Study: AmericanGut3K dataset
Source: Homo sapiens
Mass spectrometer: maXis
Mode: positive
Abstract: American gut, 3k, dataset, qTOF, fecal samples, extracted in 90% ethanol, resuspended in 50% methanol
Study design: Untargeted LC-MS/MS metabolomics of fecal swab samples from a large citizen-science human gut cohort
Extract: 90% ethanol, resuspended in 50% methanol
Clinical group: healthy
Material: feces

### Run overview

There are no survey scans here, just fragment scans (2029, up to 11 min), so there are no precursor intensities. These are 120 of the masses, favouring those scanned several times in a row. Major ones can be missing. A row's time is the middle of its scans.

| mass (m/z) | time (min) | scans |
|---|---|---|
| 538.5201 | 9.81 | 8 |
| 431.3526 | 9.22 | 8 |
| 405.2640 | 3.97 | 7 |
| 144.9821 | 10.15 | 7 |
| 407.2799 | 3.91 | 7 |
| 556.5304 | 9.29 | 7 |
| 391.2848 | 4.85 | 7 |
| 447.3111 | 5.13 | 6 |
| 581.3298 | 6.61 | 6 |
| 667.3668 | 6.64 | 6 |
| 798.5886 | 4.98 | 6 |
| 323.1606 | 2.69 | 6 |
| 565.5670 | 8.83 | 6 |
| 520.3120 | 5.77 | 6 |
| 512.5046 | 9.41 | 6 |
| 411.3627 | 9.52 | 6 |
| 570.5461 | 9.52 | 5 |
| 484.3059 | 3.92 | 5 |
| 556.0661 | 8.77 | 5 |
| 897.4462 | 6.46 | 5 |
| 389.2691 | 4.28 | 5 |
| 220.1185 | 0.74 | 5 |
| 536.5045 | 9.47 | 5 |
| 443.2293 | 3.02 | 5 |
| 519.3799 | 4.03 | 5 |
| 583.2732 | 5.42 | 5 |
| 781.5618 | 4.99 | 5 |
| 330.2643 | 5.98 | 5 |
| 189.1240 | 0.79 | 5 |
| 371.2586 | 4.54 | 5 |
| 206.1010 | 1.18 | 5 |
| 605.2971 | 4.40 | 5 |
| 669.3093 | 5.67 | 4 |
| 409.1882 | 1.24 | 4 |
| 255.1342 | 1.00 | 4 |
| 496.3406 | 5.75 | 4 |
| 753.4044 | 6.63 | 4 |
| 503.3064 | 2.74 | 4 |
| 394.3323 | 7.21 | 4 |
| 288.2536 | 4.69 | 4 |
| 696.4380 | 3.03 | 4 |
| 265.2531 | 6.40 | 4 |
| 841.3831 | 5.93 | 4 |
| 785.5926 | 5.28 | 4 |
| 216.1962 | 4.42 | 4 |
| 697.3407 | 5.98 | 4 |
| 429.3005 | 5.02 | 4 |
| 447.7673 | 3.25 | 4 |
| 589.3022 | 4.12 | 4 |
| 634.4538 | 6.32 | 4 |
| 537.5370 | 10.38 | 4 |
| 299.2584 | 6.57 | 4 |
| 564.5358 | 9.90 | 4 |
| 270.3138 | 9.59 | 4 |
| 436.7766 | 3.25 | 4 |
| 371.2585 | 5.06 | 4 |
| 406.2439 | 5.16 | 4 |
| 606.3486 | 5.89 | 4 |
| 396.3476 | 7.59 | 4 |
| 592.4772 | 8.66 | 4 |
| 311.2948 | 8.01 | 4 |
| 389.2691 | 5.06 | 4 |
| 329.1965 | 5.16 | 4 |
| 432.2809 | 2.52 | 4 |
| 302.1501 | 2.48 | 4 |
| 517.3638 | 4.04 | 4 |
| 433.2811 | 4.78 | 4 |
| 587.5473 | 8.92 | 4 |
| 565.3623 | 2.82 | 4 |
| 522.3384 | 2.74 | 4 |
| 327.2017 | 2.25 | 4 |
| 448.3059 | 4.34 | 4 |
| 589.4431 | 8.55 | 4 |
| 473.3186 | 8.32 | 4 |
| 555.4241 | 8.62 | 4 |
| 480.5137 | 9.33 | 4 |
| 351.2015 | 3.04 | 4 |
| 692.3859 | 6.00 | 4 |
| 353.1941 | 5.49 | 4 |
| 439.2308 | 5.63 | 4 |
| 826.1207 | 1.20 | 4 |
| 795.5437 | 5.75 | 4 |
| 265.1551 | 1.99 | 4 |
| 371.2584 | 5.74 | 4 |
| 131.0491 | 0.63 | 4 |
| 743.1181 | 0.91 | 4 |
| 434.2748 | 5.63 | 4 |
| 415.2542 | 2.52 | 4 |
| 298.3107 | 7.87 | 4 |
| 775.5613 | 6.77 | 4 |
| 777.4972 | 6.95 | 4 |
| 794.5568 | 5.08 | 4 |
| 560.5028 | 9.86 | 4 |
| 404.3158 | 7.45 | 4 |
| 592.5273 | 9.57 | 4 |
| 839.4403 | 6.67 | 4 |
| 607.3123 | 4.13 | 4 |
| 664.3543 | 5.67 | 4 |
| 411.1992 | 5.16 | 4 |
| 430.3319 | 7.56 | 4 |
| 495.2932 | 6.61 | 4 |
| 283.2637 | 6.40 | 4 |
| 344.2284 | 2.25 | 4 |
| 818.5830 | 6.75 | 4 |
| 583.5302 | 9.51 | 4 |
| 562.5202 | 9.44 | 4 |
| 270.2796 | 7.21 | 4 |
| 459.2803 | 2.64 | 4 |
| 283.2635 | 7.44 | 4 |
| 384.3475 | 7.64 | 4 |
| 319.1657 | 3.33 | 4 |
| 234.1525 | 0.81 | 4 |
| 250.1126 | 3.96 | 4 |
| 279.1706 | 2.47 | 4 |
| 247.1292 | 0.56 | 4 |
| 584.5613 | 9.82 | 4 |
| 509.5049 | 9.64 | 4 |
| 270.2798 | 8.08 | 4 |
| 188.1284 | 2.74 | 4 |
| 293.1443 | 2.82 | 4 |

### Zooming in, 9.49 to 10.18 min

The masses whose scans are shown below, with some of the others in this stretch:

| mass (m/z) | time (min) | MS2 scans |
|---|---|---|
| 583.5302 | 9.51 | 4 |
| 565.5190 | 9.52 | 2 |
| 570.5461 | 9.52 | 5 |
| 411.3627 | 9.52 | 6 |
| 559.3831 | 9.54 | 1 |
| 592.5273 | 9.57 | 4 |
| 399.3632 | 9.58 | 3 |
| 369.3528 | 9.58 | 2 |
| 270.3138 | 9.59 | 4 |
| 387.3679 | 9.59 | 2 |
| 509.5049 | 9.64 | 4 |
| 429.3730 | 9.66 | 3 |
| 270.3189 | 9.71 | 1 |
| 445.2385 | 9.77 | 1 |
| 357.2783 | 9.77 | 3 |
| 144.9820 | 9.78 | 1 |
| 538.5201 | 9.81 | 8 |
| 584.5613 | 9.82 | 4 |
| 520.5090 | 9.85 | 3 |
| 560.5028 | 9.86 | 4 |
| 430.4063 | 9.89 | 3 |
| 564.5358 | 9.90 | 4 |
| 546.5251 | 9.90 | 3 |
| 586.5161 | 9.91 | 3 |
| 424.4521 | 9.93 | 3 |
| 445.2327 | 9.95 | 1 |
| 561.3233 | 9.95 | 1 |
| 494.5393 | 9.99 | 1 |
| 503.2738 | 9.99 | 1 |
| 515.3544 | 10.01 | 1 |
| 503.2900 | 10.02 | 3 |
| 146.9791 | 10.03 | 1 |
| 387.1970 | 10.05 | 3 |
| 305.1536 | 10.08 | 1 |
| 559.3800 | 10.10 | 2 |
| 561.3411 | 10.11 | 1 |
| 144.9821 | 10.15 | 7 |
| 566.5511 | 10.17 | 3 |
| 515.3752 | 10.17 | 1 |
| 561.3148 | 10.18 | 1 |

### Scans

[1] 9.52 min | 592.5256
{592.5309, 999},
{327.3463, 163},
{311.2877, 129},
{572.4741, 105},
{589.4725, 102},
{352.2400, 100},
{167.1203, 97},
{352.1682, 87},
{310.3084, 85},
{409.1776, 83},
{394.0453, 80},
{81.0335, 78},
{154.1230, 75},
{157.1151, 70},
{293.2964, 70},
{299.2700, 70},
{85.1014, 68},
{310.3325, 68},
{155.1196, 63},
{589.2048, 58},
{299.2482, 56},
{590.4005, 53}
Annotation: Ion formula probably C35H71NNaO4+. This ion alone may not settle the call.

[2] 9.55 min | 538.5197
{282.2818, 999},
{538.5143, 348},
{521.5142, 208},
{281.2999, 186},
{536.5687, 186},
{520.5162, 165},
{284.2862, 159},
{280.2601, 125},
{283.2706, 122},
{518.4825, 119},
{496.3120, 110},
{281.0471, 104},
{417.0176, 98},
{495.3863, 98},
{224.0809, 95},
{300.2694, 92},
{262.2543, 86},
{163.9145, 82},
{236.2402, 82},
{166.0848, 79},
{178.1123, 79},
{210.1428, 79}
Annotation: Ion formula probably C34H68NO3+.

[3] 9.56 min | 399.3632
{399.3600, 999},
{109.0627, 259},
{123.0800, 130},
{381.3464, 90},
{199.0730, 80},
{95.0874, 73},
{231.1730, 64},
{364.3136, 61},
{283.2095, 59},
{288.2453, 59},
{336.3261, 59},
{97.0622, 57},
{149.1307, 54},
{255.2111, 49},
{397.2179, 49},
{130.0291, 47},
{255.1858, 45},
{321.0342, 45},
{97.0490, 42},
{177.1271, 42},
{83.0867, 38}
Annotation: Ion formula probably C28H47O+.

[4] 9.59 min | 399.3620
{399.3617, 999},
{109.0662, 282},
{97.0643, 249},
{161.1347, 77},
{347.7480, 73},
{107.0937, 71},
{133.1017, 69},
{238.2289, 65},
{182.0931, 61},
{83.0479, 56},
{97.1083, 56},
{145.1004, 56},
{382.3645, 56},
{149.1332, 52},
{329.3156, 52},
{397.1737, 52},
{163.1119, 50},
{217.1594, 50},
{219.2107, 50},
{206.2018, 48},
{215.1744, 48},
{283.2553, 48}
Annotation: Ion formula probably C28H47O+.

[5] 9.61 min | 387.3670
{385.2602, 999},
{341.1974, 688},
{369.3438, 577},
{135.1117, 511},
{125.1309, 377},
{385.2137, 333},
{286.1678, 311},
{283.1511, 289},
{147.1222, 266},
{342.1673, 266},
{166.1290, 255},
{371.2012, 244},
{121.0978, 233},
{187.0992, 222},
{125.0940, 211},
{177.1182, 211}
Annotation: Ion formula probably C24H51OS+. This scan alone may not settle the call.

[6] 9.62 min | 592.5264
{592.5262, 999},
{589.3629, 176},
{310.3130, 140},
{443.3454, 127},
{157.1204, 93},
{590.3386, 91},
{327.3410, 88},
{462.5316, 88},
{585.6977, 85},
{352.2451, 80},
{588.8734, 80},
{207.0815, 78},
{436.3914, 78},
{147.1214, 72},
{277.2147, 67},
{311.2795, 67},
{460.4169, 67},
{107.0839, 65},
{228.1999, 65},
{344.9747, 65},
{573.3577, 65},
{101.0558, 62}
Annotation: Ion formula probably C35H71NNaO4+. This ion alone may not settle the call.

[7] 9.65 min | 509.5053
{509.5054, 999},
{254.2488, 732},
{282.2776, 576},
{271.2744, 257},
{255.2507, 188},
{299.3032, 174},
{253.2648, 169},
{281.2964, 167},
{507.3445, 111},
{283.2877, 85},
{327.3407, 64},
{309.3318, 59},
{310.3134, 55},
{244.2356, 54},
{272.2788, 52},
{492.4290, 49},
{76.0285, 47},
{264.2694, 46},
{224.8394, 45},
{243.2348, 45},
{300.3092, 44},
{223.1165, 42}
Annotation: Ion formula probably C32H65N2O2+. This scan alone may not settle the call.
Annotated peaks: 509.5054 = C32H65N2O2+ precursor; 281.2964 = C18H37N2+; 271.2744 = C16H35N2O+; 264.2694 = C18H34N+; 254.2488 = C16H32NO+; 253.2648 = C16H33N2+
Candidates for C32H64N2O2 [M+H]+, with the chance of each: N-[2-(tetradecanoylamino)ethyl]hexadecanamide, CCCCCCCCCCCCCCCC(=O)NCCNC(=O)CCCCCCCCCCCCC (0.09); N-[4-(tetradecanoylamino)butyl]tetradecanamide, CCCCCCCCCCCCCC(=O)NCCCCNC(=O)CCCCCCCCCCCCC (0.03); something else (0.88)

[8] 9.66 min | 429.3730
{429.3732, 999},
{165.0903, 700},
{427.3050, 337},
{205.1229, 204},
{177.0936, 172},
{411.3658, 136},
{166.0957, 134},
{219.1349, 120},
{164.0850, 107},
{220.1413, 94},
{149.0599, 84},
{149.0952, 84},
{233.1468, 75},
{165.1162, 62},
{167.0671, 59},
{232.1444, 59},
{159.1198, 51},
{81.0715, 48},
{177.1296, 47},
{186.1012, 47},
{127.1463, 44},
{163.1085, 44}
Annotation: The ion is C29H49O2+.

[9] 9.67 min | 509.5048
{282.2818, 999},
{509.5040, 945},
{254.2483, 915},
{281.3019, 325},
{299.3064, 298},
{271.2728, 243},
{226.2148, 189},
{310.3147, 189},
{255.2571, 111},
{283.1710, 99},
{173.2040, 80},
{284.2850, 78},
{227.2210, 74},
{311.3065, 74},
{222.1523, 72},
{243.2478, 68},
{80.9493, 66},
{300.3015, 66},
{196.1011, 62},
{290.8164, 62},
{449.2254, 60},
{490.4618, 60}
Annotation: Ion formula probably C32H65N2O2+.

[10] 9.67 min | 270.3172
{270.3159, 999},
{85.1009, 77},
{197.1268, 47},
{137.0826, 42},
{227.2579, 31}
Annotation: The ion is C18H40N+. This scan alone may not settle the call.

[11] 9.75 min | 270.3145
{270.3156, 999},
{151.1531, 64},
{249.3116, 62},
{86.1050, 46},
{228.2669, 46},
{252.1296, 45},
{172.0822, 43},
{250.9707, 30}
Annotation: Ion formula probably C18H40N+. This scan alone may not settle the call.

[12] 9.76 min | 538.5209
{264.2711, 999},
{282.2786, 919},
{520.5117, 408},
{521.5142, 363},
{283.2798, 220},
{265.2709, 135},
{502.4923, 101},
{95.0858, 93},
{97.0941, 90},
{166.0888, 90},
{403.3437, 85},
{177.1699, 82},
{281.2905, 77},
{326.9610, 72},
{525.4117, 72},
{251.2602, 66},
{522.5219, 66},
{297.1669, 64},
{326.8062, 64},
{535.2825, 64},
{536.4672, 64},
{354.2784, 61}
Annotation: The ion is C34H68NO3+. This scan alone may not settle the call.
Annotated peaks: 520.5117 = C34H66NO2+ (H2O lost); 282.2786 = C18H36NO+; 95.0858 = C7H11+

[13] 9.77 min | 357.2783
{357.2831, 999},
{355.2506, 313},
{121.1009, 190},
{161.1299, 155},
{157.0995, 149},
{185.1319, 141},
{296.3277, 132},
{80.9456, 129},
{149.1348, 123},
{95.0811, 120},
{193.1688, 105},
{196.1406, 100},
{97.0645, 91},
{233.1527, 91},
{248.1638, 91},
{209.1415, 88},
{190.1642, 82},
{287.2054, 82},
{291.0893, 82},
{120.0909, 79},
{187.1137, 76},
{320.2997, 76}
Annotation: Small ions: 121.1009 C9H13+.

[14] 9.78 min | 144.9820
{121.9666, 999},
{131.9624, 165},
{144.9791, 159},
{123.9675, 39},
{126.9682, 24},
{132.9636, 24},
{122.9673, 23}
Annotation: Likely inorganic or metal-containing ion.

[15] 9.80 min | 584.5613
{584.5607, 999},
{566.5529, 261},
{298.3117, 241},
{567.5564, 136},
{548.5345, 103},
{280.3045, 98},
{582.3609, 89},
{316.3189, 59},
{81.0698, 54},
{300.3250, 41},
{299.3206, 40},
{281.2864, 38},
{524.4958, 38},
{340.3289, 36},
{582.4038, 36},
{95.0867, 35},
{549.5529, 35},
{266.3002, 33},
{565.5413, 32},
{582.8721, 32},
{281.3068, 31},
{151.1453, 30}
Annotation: Probably Cer 36:0;O3, C36H73NO4, as [M+H]+.

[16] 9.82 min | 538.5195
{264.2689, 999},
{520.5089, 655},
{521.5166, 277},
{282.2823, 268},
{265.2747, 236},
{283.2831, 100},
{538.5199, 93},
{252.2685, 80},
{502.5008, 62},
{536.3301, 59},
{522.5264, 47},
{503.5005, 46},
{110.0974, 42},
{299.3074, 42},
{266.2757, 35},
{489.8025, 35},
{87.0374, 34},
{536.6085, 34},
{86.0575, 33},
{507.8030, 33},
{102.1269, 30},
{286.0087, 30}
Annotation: Probably Cer 34:1;O2, C34H67NO3, as [M+H]+. This scan alone may not settle the call.
Annotated peaks: 538.5199 = C34H68NO3+ precursor; 520.5089 = C34H66NO2+ (H2O lost); 502.5008 = C34H64NO+ (2 H2O lost); 264.2689 = C18H34N+; 252.2685 = C17H34N+; 110.0974 = C7H12N+

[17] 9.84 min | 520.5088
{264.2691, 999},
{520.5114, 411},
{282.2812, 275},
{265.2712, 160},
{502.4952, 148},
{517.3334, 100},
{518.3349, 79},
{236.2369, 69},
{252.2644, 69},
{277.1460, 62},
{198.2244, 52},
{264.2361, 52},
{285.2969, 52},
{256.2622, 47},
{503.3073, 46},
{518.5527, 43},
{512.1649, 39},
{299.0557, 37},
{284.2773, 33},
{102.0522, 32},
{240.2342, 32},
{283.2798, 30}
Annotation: Comes out with scan 16, and the two masses fit one molecule, C34H67NO3, as [M+H]+ there and [M+H-H2O]+ here. So this ion is probably C34H66NO2+.
Annotated peaks: 520.5114 = C34H66NO2+ precursor; 264.2691 = C18H34N+; 236.2369 = C16H30N+

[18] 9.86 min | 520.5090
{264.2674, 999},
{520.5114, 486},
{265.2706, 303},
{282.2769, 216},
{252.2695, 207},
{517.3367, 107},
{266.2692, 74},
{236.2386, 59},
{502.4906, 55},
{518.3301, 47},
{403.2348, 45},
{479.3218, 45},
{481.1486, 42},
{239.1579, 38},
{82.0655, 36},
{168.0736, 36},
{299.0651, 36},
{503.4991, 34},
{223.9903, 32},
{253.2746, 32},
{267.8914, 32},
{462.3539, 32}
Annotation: Appears at about the same time as scan 16, and together they fit one molecule, C34H67NO3, as [M+H]+ there and [M+H-H2O]+ here. So this ion is probably C34H66NO2+.
Annotated peaks: 520.5114 = C34H66NO2+ precursor; 264.2674 = C18H34N+; 252.2695 = C17H34N+

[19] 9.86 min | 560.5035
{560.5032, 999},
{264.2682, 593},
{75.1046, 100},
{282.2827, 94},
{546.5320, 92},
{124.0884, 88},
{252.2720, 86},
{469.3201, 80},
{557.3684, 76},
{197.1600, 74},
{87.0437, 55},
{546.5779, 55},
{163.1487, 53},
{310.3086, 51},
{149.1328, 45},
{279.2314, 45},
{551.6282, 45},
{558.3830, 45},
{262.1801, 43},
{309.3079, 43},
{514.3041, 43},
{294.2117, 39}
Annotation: Appears at about the same time as scan 16, and the two masses fit one molecule, C34H67NO3, as [M+H]+ there and [M+Na]+ here. A weak lead: Cer 34:1;O2, C34H67NO3, [M+Na]+. This ion alone may not settle the call.
Annotated peaks: 560.5032 = C34H67NNaO3+ precursor; 279.2314 = C18H31O2+; 264.2682 = C18H34N+; 163.1487 = C12H19+; 149.1328 = C11H17+; 87.0437 = C4H7O2+

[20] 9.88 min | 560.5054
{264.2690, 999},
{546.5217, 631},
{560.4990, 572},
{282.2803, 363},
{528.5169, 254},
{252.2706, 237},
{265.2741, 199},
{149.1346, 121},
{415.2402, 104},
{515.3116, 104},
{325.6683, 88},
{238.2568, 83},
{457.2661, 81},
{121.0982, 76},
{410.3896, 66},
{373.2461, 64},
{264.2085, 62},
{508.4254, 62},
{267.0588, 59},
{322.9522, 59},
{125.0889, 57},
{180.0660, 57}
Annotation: Appears at about the same time as scan 16, and the two masses fit one molecule, C34H67NO3, as [M+H]+ there and [M+Na]+ here. Going by this scan only: Probably Cer 36:4;O2, C36H65NO3, as [M+H]+.

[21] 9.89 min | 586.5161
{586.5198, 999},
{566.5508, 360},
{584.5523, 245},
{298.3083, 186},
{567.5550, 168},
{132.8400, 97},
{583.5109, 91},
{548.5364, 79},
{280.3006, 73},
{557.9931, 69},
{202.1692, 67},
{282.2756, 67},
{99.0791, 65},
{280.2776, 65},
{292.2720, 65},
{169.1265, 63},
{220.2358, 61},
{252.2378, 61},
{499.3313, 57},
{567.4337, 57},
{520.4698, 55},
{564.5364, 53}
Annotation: The ion is C36H69NNaO3+. This ion alone may not settle the call.

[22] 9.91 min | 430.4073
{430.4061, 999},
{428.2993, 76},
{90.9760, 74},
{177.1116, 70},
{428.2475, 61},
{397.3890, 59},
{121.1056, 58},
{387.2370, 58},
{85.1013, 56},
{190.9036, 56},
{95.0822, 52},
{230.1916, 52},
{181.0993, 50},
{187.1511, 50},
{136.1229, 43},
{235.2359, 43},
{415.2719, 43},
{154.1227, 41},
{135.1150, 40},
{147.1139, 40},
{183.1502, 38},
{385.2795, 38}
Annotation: Ion formula probably C29H52NO+. This scan alone may not settle the call.

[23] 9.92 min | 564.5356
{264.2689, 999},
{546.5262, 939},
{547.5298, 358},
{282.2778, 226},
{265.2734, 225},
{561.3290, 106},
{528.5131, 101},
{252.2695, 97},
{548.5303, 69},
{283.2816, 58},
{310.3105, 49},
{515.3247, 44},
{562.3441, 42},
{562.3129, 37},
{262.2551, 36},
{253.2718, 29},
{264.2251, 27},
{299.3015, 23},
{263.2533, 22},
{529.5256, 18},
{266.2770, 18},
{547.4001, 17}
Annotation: The fragments point to ceramide: Cer 18:1;O2/18:1, C36H69NO3, [M+H]+. Double-bond positions are not determined.
Annotated peaks: 546.5262 = C36H68NO2+ (H2O lost); 528.5131 = C36H66NO+ (2 H2O lost); 310.3105 = C20H40NO+; 282.2778 = C18H36NO+; 264.2689 = C18H34N+; 252.2695 = C17H34N+

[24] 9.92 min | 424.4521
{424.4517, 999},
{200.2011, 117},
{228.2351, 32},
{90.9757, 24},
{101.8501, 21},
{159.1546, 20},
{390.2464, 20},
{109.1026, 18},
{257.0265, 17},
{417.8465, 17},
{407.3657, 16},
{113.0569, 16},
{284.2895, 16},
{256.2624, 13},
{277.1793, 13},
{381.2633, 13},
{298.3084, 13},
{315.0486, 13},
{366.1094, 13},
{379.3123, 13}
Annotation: C28H58NO+; most likely C28H57NO as [M+H]+. No structure assigned.

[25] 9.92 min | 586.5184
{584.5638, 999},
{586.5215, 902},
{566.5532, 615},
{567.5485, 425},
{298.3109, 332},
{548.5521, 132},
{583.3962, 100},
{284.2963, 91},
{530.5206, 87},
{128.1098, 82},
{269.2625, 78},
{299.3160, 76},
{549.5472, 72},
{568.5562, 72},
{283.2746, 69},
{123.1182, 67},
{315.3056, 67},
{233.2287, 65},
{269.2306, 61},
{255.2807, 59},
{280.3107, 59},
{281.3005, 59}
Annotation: Elutes with scan 23, and together they fit one molecule, C36H69NO3, as [M+H]+ there and [M+Na]+ here. From this scan alone: Ion formula probably C38H68NO3+. This scan alone may not settle the call. Much of the strong signal is not assigned to this ion.

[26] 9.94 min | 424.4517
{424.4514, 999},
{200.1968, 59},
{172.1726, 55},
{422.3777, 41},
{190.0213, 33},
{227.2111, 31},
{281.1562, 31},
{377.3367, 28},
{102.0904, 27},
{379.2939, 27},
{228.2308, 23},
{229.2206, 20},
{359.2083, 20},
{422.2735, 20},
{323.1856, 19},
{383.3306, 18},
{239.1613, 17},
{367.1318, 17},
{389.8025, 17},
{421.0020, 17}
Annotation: The ion is C28H58NO+. This scan alone may not settle the call.

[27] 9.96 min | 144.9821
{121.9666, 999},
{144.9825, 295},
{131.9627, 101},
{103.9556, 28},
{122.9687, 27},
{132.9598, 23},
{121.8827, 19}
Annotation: Likely inorganic or metal-containing ion.

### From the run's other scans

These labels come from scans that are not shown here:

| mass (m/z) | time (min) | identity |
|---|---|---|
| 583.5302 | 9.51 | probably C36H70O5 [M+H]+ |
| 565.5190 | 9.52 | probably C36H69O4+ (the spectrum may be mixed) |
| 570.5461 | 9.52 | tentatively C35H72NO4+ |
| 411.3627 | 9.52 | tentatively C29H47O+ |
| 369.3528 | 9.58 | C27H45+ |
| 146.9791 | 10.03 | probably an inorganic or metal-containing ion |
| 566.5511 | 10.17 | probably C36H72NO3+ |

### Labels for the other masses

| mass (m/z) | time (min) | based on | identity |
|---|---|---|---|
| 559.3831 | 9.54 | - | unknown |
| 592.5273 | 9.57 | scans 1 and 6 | tentatively C35H71NNaO4+ |
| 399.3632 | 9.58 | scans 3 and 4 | tentatively C28H47O+ |
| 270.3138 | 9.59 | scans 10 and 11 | probably C18H40N+ |
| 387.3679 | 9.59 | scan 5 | tentatively C24H51OS+ |
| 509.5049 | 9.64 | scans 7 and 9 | tentatively C32H65N2O2+ |
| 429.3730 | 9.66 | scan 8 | probably C29H49O2+ |
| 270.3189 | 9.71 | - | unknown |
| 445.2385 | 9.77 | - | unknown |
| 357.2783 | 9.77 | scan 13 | unknown |
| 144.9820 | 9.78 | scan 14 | probably an inorganic or metal-containing ion |
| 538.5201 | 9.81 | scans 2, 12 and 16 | likely Cer 34:1;O2, C34H67NO3 [M+H]+ |
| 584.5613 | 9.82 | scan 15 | likely Cer 36:0;O3, C36H73NO4 [M+H]+ |
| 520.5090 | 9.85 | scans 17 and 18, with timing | probably [M+H-H2O]+ of the molecule that gives 538.5201 (likely Cer 34:1;O2) |
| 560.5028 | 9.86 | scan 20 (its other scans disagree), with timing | likely Cer 36:4;O2, C36H65NO3 [M+H]+, though it may just be [M+Na]+ of the molecule that gives 538.5201 (likely Cer 34:1;O2) |
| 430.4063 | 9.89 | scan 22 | tentatively C29H52NO+ |
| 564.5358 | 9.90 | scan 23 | Cer 18:1;O2/18:1, C36H69NO3 [M+H]+ |
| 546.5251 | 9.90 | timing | probably [M+H-H2O]+ of the molecule that gives 564.5358 (Cer 18:1;O2/18:1) |
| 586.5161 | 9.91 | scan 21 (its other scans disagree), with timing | probably [M+Na]+ of the molecule that gives 564.5358 (Cer 18:1;O2/18:1) |
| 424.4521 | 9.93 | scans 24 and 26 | probably C28H57NO [M+H]+ |
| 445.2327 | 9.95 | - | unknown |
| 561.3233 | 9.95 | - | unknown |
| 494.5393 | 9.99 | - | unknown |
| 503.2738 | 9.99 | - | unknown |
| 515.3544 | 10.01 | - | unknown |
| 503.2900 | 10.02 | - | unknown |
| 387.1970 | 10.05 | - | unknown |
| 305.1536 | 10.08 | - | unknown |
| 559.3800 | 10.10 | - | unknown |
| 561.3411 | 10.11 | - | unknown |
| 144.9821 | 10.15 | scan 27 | probably an inorganic or metal-containing ion |
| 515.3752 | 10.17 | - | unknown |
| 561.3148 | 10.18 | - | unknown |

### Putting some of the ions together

- At 9.81 min, 2 masses probably come from one molecule, likely Cer 34:1;O2 (C34H67NO3): 538.5201 [M+H]+ and 520.5090 [M+H-H2O]+.
- At 9.90 min, 3 masses probably come from one molecule, Cer 18:1;O2/18:1 (C36H69NO3): 564.5358 [M+H]+, 586.5161 [M+Na]+ and 546.5251 [M+H-H2O]+.